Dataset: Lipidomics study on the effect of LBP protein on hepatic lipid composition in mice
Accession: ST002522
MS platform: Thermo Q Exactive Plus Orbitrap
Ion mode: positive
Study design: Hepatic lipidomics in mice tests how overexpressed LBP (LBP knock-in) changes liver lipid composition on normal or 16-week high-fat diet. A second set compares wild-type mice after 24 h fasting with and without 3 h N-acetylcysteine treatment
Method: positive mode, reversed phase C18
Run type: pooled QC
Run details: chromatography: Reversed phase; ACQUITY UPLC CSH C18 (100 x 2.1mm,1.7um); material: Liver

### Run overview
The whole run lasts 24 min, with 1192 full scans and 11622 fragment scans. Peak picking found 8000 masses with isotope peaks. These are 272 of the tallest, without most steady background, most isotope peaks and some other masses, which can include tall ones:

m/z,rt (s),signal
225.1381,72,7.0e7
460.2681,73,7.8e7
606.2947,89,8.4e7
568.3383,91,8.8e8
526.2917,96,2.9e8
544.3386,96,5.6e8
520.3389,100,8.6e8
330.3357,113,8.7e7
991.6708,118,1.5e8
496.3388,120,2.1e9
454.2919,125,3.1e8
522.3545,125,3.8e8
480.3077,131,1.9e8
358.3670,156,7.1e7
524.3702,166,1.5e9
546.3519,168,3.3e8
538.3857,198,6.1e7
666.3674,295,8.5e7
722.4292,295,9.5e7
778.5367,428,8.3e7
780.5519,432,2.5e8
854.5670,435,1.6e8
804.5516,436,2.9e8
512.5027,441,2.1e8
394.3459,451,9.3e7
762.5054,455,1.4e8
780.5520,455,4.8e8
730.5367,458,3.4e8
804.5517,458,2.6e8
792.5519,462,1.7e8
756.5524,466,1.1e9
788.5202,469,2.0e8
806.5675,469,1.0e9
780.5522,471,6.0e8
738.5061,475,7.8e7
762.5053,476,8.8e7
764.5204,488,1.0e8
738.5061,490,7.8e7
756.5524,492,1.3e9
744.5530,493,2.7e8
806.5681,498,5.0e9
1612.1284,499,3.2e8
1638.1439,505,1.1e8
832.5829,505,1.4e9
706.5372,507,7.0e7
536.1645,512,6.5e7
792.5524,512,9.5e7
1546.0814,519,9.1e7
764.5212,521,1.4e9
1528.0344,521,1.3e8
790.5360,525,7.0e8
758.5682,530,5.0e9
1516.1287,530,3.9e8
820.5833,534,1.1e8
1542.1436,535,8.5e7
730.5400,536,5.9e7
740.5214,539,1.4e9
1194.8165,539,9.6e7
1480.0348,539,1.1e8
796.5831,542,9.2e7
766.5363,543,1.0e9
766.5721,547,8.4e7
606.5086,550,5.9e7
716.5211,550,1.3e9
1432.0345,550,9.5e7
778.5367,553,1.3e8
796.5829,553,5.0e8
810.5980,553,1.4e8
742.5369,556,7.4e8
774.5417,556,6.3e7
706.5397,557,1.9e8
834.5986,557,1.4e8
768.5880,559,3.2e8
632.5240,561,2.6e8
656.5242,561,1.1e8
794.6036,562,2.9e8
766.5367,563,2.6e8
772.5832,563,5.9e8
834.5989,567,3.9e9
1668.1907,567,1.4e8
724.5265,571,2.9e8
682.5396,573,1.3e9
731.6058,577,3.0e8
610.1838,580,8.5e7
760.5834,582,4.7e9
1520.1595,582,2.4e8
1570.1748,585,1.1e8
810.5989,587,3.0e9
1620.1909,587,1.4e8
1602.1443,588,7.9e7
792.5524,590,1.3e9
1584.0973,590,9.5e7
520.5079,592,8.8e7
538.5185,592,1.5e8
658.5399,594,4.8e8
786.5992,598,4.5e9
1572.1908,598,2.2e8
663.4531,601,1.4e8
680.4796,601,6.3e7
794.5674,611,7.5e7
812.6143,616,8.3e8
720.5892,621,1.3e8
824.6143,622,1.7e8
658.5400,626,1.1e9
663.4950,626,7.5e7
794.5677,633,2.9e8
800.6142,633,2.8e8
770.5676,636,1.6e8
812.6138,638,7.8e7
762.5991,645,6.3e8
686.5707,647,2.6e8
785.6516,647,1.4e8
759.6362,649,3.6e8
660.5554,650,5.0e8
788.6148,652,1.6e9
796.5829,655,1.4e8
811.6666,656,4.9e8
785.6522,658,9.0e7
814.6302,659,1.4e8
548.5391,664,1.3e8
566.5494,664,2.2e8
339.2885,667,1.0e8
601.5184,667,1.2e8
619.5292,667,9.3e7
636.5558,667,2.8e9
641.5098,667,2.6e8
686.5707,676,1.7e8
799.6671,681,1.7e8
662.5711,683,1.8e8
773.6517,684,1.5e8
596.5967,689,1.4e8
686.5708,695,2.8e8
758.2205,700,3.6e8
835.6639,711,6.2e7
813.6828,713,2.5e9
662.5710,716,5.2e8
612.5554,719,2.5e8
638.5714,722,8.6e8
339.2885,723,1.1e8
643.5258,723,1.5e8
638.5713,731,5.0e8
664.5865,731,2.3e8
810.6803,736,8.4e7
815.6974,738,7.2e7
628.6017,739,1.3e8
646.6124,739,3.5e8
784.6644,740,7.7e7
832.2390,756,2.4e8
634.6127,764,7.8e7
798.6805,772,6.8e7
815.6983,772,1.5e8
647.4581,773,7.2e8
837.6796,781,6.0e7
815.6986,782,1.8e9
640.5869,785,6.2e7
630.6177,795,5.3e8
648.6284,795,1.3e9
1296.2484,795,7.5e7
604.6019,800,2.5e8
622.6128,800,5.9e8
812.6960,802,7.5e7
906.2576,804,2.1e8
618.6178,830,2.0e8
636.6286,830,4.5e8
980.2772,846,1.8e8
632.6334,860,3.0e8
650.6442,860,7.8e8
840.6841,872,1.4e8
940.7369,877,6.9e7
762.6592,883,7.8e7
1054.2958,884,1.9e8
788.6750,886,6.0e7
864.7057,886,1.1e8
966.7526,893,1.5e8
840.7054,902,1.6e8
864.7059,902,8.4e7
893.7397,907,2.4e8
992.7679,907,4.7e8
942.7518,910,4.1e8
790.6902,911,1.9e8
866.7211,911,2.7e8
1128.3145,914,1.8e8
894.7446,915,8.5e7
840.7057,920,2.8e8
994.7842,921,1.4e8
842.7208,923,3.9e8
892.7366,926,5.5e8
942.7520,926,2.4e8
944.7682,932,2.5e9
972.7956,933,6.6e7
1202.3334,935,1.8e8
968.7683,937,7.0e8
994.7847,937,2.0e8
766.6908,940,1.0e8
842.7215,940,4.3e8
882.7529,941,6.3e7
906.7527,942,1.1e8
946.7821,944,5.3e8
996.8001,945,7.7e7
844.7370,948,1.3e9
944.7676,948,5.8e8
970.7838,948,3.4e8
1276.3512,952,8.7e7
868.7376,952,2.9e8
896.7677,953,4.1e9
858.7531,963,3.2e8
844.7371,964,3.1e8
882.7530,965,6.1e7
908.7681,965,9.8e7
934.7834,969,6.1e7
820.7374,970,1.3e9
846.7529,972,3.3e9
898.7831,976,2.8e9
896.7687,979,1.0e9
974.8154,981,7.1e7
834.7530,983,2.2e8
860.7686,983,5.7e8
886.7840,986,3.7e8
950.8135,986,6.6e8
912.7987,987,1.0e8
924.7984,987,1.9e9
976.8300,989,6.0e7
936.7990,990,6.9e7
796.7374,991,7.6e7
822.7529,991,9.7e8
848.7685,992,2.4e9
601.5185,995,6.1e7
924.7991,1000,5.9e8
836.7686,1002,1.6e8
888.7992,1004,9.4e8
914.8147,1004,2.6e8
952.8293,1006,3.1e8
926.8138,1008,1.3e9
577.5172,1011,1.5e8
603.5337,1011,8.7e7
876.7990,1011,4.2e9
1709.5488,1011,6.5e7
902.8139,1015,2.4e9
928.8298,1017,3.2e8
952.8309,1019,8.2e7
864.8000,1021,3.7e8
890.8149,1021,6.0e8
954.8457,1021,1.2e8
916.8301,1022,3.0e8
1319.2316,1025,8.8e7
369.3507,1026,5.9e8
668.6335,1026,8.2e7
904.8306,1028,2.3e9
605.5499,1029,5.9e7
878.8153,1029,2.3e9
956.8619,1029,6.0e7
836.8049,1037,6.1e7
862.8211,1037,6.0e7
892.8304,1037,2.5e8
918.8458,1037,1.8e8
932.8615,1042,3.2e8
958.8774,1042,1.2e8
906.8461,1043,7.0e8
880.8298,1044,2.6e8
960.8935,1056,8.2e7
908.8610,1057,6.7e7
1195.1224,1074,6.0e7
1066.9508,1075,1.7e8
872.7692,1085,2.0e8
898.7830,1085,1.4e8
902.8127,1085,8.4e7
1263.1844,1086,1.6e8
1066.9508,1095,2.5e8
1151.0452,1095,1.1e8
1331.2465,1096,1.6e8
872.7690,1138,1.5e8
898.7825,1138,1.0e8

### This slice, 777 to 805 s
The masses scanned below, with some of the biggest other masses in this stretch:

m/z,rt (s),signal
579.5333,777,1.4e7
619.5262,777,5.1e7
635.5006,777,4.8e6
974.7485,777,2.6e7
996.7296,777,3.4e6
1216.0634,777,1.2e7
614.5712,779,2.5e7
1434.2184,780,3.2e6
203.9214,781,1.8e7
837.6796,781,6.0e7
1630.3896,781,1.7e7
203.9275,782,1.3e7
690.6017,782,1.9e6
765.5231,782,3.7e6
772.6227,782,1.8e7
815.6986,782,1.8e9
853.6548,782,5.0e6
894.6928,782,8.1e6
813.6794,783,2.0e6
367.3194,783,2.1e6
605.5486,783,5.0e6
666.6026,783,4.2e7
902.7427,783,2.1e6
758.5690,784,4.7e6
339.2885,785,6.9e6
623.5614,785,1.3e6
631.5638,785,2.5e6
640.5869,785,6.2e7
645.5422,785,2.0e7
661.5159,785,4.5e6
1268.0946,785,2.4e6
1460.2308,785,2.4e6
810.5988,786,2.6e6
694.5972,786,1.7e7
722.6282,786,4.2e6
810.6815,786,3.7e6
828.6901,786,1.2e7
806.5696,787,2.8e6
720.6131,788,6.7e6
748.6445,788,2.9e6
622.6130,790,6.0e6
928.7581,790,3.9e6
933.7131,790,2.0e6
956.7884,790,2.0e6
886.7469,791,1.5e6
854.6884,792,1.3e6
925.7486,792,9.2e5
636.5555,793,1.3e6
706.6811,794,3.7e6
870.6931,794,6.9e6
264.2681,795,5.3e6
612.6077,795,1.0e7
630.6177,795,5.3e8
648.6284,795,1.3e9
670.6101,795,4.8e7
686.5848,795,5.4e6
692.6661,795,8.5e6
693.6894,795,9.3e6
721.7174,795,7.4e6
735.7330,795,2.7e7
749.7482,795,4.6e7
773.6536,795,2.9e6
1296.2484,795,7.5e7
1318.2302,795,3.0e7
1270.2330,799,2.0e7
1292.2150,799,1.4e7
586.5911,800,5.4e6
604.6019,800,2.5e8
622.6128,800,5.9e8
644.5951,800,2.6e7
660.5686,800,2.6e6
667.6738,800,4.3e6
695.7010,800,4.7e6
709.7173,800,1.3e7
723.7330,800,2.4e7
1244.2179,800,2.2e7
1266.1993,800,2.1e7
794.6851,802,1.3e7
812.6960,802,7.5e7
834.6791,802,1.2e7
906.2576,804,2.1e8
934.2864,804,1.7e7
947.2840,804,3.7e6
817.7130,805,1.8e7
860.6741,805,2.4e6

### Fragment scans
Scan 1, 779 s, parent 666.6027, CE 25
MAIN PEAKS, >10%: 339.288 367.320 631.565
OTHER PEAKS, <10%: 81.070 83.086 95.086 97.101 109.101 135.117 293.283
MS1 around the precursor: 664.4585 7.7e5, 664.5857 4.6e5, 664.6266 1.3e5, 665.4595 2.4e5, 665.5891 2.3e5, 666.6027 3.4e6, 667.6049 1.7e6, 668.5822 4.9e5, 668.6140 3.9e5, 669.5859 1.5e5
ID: Lipid: DG 18:1_20:1 (C41H76O5, [M+NH4]+). Chain lengths come from the fragments; sn-positions and double-bond positions are open.
Peak assignments:
81.070: C6H9+
83.086: C6H11+
95.086: C7H11+
97.101: C7H13+
109.101: C8H13+
135.117: C10H15+
339.288: C21H39O3+
367.320: C23H43O3+
631.565: C41H75O4+ loss of H2O + NH3

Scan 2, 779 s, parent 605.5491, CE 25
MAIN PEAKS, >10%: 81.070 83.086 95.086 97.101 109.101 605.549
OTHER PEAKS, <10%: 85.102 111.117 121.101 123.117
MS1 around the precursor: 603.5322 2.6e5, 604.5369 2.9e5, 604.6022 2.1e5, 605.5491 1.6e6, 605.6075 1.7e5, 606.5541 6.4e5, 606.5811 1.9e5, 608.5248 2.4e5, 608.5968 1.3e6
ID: Composition C39H73O4+; not identified further. (p = 1.00). Likely class: Glycerolipids.
Peak assignments:
81.070: C6H9+
83.086: C6H11+
85.102: C6H13+
95.086: C7H11+
97.101: C7H13+
109.101: C8H13+
111.117: C8H15+
121.101: C9H13+
123.117: C9H15+
605.549: C39H73O4+ precursor

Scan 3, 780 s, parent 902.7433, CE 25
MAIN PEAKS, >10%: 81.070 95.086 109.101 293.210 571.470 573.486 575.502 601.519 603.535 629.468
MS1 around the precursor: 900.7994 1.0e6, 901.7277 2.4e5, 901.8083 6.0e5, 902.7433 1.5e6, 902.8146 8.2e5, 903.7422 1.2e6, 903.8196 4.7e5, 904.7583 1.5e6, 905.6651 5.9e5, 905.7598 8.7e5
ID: Composition C55H100NO8+; not identified further. (p = 0.92). Likely class: Glycerolipids.
Peak assignments:
81.070: C6H9+
95.086: C7H11+
109.101: C8H13+
573.486: C37H65O4+
601.519: C39H69O4+
603.535: C39H71O4+
629.468: C38H63NO6+•

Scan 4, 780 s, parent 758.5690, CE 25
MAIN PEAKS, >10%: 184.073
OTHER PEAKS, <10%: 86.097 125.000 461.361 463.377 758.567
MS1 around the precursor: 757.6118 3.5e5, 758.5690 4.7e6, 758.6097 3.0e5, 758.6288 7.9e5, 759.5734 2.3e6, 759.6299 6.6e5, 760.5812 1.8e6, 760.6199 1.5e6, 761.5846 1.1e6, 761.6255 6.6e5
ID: Level 3: PC 34:2 | C42H80NO8P | [M+H]+.
Peak assignments:
184.073: C5H15NO4P+
758.567: C42H81NO8P+ precursor

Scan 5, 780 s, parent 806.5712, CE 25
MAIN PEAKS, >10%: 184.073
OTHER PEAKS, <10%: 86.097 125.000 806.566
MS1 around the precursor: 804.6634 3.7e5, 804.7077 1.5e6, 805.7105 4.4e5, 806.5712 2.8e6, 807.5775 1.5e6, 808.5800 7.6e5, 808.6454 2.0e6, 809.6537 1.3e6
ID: [M+H]+ of PC 38:6, C46H80NO8P. (p = 0.96).
Peak assignments:
86.097: C5H12N+
184.073: C5H15NO4P+
806.566: C46H81NO8P+ precursor

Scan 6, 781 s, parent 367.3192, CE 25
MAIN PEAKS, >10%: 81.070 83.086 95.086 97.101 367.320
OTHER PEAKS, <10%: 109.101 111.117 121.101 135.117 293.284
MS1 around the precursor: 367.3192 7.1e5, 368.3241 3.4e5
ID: Appears at about the same time as scan 1, which has this ion among its fragments, so it may be a piece broken off in the ion source. From this scan alone: Composition C23H43O3+; not identified further. (p = 1.00). Likely class: Glycerolipids.
Peak assignments:
81.070: C6H9+
83.086: C6H11+
95.086: C7H11+
97.101: C7H13+
109.101: C8H13+
111.117: C8H15+
121.101: C9H13+
135.117: C10H15+
293.284: C20H37O+ loss of C3H6O2
367.320: C23H43O3+ precursor

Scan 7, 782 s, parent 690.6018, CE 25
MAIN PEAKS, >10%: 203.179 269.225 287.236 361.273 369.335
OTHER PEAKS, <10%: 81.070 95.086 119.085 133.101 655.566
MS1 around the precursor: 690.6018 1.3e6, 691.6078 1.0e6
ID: DG 20:0_20:4, C43H76O5, [M+NH4]+; diacylglycerol by its class-specific fragments. Chain lengths come from the fragments; sn-positions and double-bond positions are open.
Peak assignments:
81.070: C6H9+
95.086: C7H11+
119.085: C9H11+
133.101: C10H13+
203.179: C15H23+
655.566: C43H75O4+ loss of H2O + NH3

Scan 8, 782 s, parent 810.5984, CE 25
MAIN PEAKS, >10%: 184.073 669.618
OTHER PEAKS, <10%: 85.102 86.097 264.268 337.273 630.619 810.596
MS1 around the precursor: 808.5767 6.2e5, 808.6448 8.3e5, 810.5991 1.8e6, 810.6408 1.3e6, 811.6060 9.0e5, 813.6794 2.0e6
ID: phosphatidylcholine; PC 38:4; C46H84NO8P; [M+H]+.
Peak assignments:
184.073: C5H15NO4P+
264.268: C18H34N+
669.618: C45H81O3+ loss of CH4NO5P
810.596: C46H85NO8P+ precursor

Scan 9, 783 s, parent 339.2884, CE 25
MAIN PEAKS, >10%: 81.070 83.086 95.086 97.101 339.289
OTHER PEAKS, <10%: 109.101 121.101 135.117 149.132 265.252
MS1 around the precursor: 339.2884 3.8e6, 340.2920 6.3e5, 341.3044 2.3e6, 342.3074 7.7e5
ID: Composition C21H39O3+; not identified further. (p = 1.00). Likely class: Glycerolipids. May be an in-source fragment.
Peak assignments:
81.070: C6H9+
83.086: C6H11+
95.086: C7H11+
97.101: C7H13+
109.101: C8H13+
121.101: C9H13+
135.117: C10H15+
149.132: C11H17+ loss of C10H22O3
339.289: C21H39O3+ precursor

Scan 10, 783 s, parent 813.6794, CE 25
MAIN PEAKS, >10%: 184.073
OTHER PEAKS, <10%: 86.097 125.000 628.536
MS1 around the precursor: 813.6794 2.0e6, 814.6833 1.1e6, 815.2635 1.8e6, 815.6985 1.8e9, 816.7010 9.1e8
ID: Likely formula C47H93N2O6P ([M+H]+, ion C47H94N2O6P+). (p = 0.99). Likely class: Sphingolipids.
Peak assignments:
86.097: C5H12N+
184.073: C5H15NO4P+

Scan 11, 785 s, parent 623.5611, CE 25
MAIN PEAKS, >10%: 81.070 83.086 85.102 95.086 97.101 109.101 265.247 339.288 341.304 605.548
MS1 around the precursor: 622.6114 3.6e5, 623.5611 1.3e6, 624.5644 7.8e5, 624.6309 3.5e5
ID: Composition C39H75O5+; not identified further. (p = 1.00). Likely class: Glycerolipids.
Peak assignments:
81.070: C6H9+
83.086: C6H11+
85.102: C6H13+
95.086: C7H11+
97.101: C7H13+
109.101: C8H13+
339.288: C21H39O3+

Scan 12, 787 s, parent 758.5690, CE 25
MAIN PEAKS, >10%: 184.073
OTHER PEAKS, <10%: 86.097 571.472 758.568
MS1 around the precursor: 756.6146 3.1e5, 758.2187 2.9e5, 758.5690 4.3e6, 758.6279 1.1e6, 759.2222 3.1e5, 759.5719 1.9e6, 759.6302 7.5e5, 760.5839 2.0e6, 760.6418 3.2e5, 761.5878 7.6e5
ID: phosphatidylcholine; PC 34:2; C42H80NO8P; [M+H]+.
Peak assignments:
184.073: C5H15NO4P+
758.568: C42H81NO8P+ precursor

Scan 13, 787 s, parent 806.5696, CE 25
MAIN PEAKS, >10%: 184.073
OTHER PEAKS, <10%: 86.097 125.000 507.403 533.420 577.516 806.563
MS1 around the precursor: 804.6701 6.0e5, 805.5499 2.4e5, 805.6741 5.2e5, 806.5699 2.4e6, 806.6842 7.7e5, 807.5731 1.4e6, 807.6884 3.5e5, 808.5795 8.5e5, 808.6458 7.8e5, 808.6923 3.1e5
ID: [M+H]+ of PC 38:6, C46H80NO8P (rule-based lipid annotation).
Peak assignments:
86.097: C5H12N+
184.073: C5H15NO4P+
533.420: C33H57O5+
806.563: C46H81NO8P+ precursor

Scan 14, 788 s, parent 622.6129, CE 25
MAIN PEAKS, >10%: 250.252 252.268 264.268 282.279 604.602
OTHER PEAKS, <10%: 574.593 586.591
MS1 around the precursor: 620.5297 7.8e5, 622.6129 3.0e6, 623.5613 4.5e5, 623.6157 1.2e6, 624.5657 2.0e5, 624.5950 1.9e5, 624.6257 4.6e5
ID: The fragments point to ceramide: Cer 18:1;O2/22:0, C40H79NO3, [M+H]+. Double-bond positions are not determined.
Peak assignments:
250.252: C17H32N+
264.268: C18H34N+
282.279: C18H36NO+
586.591: C40H76NO+ loss of 2 H2O
604.602: C40H78NO2+ loss of H2O

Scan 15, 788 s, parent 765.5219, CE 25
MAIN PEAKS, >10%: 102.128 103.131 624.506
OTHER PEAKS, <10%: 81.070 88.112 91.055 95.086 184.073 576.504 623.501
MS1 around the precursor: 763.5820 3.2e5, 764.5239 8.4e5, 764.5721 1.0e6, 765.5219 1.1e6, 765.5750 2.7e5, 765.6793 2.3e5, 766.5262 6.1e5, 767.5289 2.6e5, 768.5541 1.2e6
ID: Likely the lipid PE 38:6 (C43H74NO8P, [M+H]+). What was isolated is the M+1 isotope of that ion. (p = 0.85)

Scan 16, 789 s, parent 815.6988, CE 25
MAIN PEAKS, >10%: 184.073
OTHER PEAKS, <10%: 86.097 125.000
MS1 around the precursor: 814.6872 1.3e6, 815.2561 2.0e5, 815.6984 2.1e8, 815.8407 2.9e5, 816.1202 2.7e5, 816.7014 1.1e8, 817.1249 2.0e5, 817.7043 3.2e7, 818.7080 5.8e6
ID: [M+H]+ of SM 42:1;O2, C47H95N2O6P. (p = 0.92).
Peak assignments:
86.097: C5H12N+
184.073: C5H15NO4P+

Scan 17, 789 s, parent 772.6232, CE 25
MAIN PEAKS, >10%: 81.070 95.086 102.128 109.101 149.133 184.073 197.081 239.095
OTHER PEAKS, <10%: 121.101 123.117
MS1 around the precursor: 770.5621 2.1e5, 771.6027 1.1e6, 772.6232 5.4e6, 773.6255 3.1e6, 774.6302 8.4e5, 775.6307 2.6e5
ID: [M+H]+ of PC O-36:2, C44H86NO7P (rule-based lipid annotation).
Peak assignments:
81.070: C6H9+
95.086: C7H11+
102.128: C6H16N+
109.101: C8H13+
121.101: C9H13+
123.117: C9H15+
149.133: C11H17+
184.073: C5H15NO4P+
197.081: C10H13O4+

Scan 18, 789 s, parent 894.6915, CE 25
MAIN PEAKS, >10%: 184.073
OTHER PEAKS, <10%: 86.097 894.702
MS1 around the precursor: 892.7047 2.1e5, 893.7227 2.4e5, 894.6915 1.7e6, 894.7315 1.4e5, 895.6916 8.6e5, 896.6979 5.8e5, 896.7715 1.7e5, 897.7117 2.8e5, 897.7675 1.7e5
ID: Likely formula C52H96NO8P ([M+H]+, ion C52H97NO8P+). (p = 0.98). Likely class: Glycerophospholipids.
Peak assignments:
86.097: C5H12N+
184.073: C5H15NO4P+
894.702: C52H97NO8P+ precursor

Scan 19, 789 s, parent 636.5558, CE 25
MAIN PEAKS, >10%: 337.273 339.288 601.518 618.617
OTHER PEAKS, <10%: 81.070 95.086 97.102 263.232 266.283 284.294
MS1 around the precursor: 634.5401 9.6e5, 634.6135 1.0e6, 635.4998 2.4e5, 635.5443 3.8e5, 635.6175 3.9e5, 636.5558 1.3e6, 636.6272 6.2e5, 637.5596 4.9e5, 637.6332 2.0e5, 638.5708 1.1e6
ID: Fragments are those of a diacylglycerol. Mass fits DG 18:1_18:2, C39H70O5, as [M+NH4]+.
Peak assignments:
81.070: C6H9+
95.086: C7H11+
97.102: C7H13+
601.518: C39H69O4+ loss of H2O + NH3

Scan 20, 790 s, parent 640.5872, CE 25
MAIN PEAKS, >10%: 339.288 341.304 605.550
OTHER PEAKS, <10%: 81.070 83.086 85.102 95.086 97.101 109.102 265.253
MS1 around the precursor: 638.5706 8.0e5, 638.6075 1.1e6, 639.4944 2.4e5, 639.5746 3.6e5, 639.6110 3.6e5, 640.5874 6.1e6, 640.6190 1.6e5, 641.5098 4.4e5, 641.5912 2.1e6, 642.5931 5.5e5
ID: Comes out with scan 11, and together they fit one molecule, C39H74O5, as [M+H]+ there and [M+NH4]+ here. DG 18:0_18:1, C39H74O5, [M+NH4]+; diacylglycerol by its class-specific fragments.
Peak assignments:
81.070: C6H9+
83.086: C6H11+
85.102: C6H13+
95.086: C7H11+
97.101: C7H13+
109.102: C8H13+
265.253: C18H33O+
339.288: C21H39O3+
341.304: C21H41O3+
605.550: C39H73O4+ loss of H2O + NH3

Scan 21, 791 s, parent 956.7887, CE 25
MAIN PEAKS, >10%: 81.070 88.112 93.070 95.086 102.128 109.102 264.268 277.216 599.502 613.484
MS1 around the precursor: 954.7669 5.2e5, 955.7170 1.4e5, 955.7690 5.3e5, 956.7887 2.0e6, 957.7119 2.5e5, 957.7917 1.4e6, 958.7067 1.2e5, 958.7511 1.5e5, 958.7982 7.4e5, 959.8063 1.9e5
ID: Best ion formula, uncertain: C59H106NO8+. (p = 0.49).
Peak assignments:
81.070: C6H9+
93.070: C7H9+
95.086: C7H11+
109.102: C8H13+
264.268: C18H34N+
277.216: C18H29O2+
613.484: C39H65O5+

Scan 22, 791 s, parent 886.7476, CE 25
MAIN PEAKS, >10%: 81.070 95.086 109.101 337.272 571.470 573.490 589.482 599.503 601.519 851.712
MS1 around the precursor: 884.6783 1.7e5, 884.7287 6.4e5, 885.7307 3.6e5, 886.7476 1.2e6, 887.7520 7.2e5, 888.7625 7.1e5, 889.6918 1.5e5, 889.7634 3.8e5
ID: Best ion formula, uncertain: C55H100NO7+.
Peak assignments:
81.070: C6H9+
95.086: C7H11+
109.101: C8H13+
573.490: C37H65O4+
589.482: C37H65O5+
599.503: C39H67O4+
601.519: C39H69O4+
851.712: C55H95O6+ loss of H2O + NH3

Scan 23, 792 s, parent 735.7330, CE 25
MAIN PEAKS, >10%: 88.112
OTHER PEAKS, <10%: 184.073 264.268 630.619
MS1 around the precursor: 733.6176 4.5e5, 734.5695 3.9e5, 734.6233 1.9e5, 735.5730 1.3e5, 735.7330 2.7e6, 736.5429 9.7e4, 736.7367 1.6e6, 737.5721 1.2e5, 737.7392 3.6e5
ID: By mass alone: 88.112 C5H14N+. Ranked ion formulas (unconfirmed): C47H95N2O3+ 0.30. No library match.

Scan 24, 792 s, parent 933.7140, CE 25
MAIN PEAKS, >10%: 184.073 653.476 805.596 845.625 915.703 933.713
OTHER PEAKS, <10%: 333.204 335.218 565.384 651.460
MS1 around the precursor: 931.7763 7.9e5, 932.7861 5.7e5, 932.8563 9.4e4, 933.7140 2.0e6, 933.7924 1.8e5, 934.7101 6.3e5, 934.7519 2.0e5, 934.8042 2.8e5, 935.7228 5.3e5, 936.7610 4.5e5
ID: Best ion formula, uncertain: C57H98NaO8+.
Peak assignments:
333.204: C18H30NaO4+
805.596: C49H82NaO7+ loss of C8H16O
845.625: C52H86NaO7+ loss of C5H12O
915.703: C57H96NaO7+ loss of H2O
933.713: C57H98NaO8+ precursor

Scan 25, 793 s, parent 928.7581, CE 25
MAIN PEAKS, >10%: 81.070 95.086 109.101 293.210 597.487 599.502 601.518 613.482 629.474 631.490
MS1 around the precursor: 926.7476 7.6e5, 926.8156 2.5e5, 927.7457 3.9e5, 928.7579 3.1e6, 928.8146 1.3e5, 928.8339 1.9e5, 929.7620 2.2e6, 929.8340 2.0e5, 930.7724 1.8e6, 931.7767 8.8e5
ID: Best ion formula, uncertain: C57H102NO8+. (p = 0.87).
Peak assignments:
81.070: C6H9+
95.086: C7H11+
109.101: C8H13+
293.210: C18H29O3+
597.487: C39H65O4+
599.502: C39H67O4+
601.518: C39H69O4+
613.482: C39H65O5+

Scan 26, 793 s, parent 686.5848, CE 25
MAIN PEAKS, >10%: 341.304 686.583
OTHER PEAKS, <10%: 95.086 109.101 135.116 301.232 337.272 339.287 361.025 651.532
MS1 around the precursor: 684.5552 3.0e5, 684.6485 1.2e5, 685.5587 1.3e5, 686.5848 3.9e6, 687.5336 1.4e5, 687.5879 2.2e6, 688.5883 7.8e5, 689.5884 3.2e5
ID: Best ion formula, uncertain: C42H81KNO3+. Another ion of the same compound would help confirm this.

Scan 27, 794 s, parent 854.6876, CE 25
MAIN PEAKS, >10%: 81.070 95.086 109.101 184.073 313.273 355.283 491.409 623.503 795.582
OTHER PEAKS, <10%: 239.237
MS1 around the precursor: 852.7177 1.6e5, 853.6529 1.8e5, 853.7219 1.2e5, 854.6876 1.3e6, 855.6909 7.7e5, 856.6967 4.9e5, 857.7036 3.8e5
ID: Tentatively the lipid PC O-42:4 (C50H94NO7P, [M+H]+). What was isolated is the M+2 isotope of that ion. (p = 0.66)

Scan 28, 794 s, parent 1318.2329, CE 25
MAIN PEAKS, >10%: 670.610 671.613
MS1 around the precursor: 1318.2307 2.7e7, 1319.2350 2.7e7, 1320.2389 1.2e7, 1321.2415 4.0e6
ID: Comes out with scan 26, and the two masses fit one molecule, C42H81NO3, as [M+K]+ there and [2M+Na]+ here. So this ion is probably C84H162N2NaO6+.

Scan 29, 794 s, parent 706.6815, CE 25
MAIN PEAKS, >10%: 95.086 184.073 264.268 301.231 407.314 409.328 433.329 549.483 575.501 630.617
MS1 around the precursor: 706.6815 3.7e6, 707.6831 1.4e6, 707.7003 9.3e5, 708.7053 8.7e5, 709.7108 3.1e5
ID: By mass alone: 95.086 C7H11+. No confident formula. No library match.

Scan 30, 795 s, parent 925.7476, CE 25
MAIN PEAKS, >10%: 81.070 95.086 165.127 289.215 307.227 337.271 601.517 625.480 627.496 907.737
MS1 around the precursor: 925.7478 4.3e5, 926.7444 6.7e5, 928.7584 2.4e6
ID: By mass alone: 95.086 C7H11+, 81.070 C6H9+. No confident formula. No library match.

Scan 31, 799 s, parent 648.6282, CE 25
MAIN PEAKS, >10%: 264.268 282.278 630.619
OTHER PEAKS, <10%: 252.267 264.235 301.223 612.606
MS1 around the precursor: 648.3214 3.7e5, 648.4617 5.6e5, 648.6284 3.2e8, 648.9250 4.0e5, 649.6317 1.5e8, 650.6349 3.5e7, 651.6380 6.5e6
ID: Elutes with scan 26, and the two masses fit one molecule, C42H81NO3, as [M+K]+ there and [M+H]+ here. The fragments point to ceramide: Cer 18:1;O2/24:1, C42H81NO3, [M+H]+. Double-bond positions are not determined.
Peak assignments:
264.268: C18H34N+
282.278: C18H36NO+
612.606: C42H78NO+ loss of 2 H2O
630.619: C42H80NO2+ loss of H2O

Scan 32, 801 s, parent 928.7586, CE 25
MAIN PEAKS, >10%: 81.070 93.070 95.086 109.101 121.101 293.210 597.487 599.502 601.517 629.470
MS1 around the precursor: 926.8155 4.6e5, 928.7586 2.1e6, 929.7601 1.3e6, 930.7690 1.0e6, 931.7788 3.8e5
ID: Best ion formula, uncertain: C57H102NO8+. (p = 0.84). Likely class: Glycerolipids.
Peak assignments:
81.070: C6H9+
93.070: C7H9+
95.086: C7H11+
109.101: C8H13+
121.101: C9H13+
293.210: C18H29O3+
597.487: C39H65O4+
599.502: C39H67O4+

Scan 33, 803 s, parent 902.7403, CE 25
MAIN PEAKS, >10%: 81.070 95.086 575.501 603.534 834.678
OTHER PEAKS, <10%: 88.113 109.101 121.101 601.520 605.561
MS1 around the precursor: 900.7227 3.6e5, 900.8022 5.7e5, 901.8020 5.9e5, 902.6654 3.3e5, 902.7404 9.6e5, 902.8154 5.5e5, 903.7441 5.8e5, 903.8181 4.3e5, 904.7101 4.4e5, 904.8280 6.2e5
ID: Best ion formula, uncertain: C55H100NO8+.
Peak assignments:
81.070: C6H9+
95.086: C7H11+
109.101: C8H13+
121.101: C9H13+
601.520: C39H69O4+
603.534: C39H71O4+
834.678: C54H90O6+•

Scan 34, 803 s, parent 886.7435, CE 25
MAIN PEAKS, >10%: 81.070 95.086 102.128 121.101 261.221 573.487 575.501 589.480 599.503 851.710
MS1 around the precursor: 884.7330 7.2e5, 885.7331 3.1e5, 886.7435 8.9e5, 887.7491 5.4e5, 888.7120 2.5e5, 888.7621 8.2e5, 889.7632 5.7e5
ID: Precursor loses H2O + NH3 to 851.710. By mass alone: 121.101 C9H13+, 102.128 C6H16N+, 95.086 C7H11+, 81.070 C6H9+. No confident formula. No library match.

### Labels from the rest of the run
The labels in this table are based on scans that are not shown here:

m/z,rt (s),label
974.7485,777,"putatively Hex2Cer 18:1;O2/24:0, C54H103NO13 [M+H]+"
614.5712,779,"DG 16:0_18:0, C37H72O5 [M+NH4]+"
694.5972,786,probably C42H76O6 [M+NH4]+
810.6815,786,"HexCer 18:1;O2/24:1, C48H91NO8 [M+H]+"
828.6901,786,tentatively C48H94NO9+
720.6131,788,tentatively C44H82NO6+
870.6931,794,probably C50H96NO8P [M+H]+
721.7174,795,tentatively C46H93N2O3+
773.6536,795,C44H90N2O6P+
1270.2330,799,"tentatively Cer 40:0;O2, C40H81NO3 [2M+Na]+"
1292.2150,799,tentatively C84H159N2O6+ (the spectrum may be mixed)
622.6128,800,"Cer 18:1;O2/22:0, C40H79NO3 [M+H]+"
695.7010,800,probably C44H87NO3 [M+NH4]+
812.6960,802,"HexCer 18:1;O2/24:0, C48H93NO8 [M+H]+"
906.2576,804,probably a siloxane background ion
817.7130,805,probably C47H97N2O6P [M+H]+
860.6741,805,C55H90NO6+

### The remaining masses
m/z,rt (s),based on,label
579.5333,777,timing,probably [M+H-H2O]+ of the molecule that gives 614.5712 (DG 16:0_18:0)
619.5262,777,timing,probably [M+Na]+ of the molecule that gives 614.5712 (DG 16:0_18:0)
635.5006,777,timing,probably [M+K]+ of the molecule that gives 614.5712 (DG 16:0_18:0)
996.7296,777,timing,probably [M+Na]+ of the molecule that gives 974.7485 (putatively Hex2Cer 18:1;O2/24:0)
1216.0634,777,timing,probably [2M+Na]+ of the molecule that gives 614.5712 (DG 16:0_18:0)
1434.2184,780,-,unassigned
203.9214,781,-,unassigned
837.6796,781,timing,probably [M+Na]+ of the molecule that gives 815.6986 (SM 42:1;O2)
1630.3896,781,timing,probably [2M+H]+ of the molecule that gives 815.6986 (SM 42:1;O2)
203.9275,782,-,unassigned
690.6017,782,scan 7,"DG 20:0_20:4, C43H76O5 [M+NH4]+"
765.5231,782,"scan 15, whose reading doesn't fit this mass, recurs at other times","unassigned (perhaps background, or a peak's tail)"
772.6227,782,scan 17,"PC O-36:2, C44H86NO7P [M+H]+"
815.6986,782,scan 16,"SM 42:1;O2, C47H95N2O6P [M+H]+"
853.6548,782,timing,probably [M+K]+ of the molecule that gives 815.6986 (SM 42:1;O2)
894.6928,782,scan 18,probably C52H96NO8P [M+H]+
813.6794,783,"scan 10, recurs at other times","probably C47H93N2O6P [M+H]+ (perhaps background, or a peak's tail)"
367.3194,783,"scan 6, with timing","C23H43O3+, probably an in-source fragment of the molecule that gives 666.6026 (DG 18:1_20:1)"
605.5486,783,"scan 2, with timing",probably [M+H-H2O]+ of the molecule that gives 640.5869 (DG 18:0_18:1)
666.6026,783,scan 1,"DG 18:1_20:1, C41H76O5 [M+NH4]+"
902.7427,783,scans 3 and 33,C55H100NO8+
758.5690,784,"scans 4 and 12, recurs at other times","PC 34:2, C42H80NO8P [M+H]+ (perhaps background, or a peak's tail)"
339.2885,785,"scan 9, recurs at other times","C21H39O3+ (perhaps background, or a peak's tail)"
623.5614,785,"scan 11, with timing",probably [M+H]+ of the molecule that gives 640.5869 (DG 18:0_18:1)
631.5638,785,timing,probably [M+H-H2O]+ of the molecule that gives 666.6026 (DG 18:1_20:1)
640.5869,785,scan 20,"DG 18:0_18:1, C39H74O5 [M+NH4]+"
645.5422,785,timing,probably [M+Na]+ of the molecule that gives 640.5869 (DG 18:0_18:1)
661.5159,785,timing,probably [M+K]+ of the molecule that gives 640.5869 (DG 18:0_18:1)
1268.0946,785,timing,probably [2M+Na]+ of the molecule that gives 640.5869 (DG 18:0_18:1)
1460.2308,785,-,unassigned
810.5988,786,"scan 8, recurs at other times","PC 38:4, C46H84NO8P [M+H]+ (perhaps background, or a peak's tail)"
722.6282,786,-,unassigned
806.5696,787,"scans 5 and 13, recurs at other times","PC 38:6, C46H80NO8P [M+H]+ (perhaps background, or a peak's tail)"
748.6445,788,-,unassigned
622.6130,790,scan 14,"Cer 18:1;O2/22:0, C40H79NO3 [M+H]+"
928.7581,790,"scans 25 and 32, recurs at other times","tentatively C57H102NO8+ (perhaps background, or a peak's tail)"
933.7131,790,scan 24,tentatively C57H98NaO8+
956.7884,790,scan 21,tentatively C59H106NO8+
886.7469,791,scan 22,tentatively C55H100NO7+
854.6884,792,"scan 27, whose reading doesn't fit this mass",unassigned
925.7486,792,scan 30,unassigned
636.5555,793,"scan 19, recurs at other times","DG 18:1_18:2, C39H70O5 [M+NH4]+ (perhaps background, or a peak's tail)"
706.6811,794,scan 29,unassigned
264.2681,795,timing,probably an in-source fragment of the molecule that gives 648.6284 (Cer 18:1;O2/24:1)
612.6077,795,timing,probably [M+H-2H2O]+ of the molecule that gives 648.6284 (Cer 18:1;O2/24:1)
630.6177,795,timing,probably [M+H-H2O]+ of the molecule that gives 648.6284 (Cer 18:1;O2/24:1)
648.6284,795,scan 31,"Cer 18:1;O2/24:1, C42H81NO3 [M+H]+"
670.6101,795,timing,probably [M+Na]+ of the molecule that gives 648.6284 (Cer 18:1;O2/24:1)
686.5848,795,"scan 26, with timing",probably [M+K]+ of the molecule that gives 648.6284 (Cer 18:1;O2/24:1)
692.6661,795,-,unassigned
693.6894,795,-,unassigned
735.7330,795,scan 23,unassigned
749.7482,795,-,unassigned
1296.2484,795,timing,probably [2M+H]+ of the molecule that gives 648.6284 (Cer 18:1;O2/24:1)
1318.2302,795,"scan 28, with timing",probably [2M+Na]+ of the molecule that gives 648.6284 (Cer 18:1;O2/24:1)
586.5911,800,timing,probably [M+H-2H2O]+ of the molecule that gives 622.6128 (Cer 18:1;O2/22:0)
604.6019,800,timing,probably [M+H-H2O]+ of the molecule that gives 622.6128 (Cer 18:1;O2/22:0)
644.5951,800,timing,probably [M+Na]+ of the molecule that gives 622.6128 (Cer 18:1;O2/22:0)
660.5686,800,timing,probably [M+K]+ of the molecule that gives 622.6128 (Cer 18:1;O2/22:0)
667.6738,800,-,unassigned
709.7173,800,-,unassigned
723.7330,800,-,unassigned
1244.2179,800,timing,probably [2M+H]+ of the molecule that gives 622.6128 (Cer 18:1;O2/22:0)
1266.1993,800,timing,probably [2M+Na]+ of the molecule that gives 622.6128 (Cer 18:1;O2/22:0)
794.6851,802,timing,probably [M+H-H2O]+ of the molecule that gives 812.6960 (HexCer 18:1;O2/24:0)
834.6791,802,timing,probably [M+Na]+ of the molecule that gives 812.6960 (HexCer 18:1;O2/24:0)
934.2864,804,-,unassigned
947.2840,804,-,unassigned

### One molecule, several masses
- At 777 s, 2 masses probably come from one molecule, putatively Hex2Cer 18:1;O2/24:0 (C54H103NO13): 974.7485 [M+H]+ and 996.7296 [M+Na]+.
- At 779 s, 5 masses probably come from one molecule, DG 16:0_18:0 (C37H72O5): 614.5712 [M+NH4]+, 619.5262 [M+Na]+, 635.5006 [M+K]+, 579.5333 [M+H-H2O]+ and 1216.0634 [2M+Na]+.
- At 782 s, 4 masses probably come from one molecule, SM 42:1;O2 (C47H95N2O6P): 815.6986 [M+H]+, 837.6796 [M+Na]+, 853.6548 [M+K]+ and 1630.3896 [2M+H]+.
- At 783 s, 3 masses probably come from one molecule, DG 18:1_20:1 (C41H76O5): 666.6026 [M+NH4]+, 631.5638 [M+H-H2O]+ and 367.3194 fragment.
- At 785 s, 6 masses probably come from one molecule, DG 18:0_18:1 (C39H74O5): 640.5869 [M+NH4]+, 623.5614 [M+H]+, 645.5422 [M+Na]+, 661.5159 [M+K]+, 605.5486 [M+H-H2O]+ and 1268.0946 [2M+Na]+.
- At 795 s, 8 masses probably come from one molecule, Cer 18:1;O2/24:1 (C42H81NO3): 648.6284 [M+H]+, 670.6101 [M+Na]+, 686.5848 [M+K]+, 630.6177 [M+H-H2O]+, 612.6077 [M+H-2H2O]+, 1296.2484 [2M+H]+, 1318.2302 [2M+Na]+ and 264.2681 fragment.
- At 800 s, 7 masses probably come from one molecule, Cer 18:1;O2/22:0 (C40H79NO3): 622.6128 [M+H]+, 644.5951 [M+Na]+, 660.5686 [M+K]+, 604.6019 [M+H-H2O]+, 586.5911 [M+H-2H2O]+, 1244.2179 [2M+H]+ and 1266.1993 [2M+Na]+.
- At 802 s, 3 masses probably come from one molecule, HexCer 18:1;O2/24:0 (C48H93NO8): 812.6960 [M+H]+, 834.6791 [M+Na]+ and 794.6851 [M+H-H2O]+.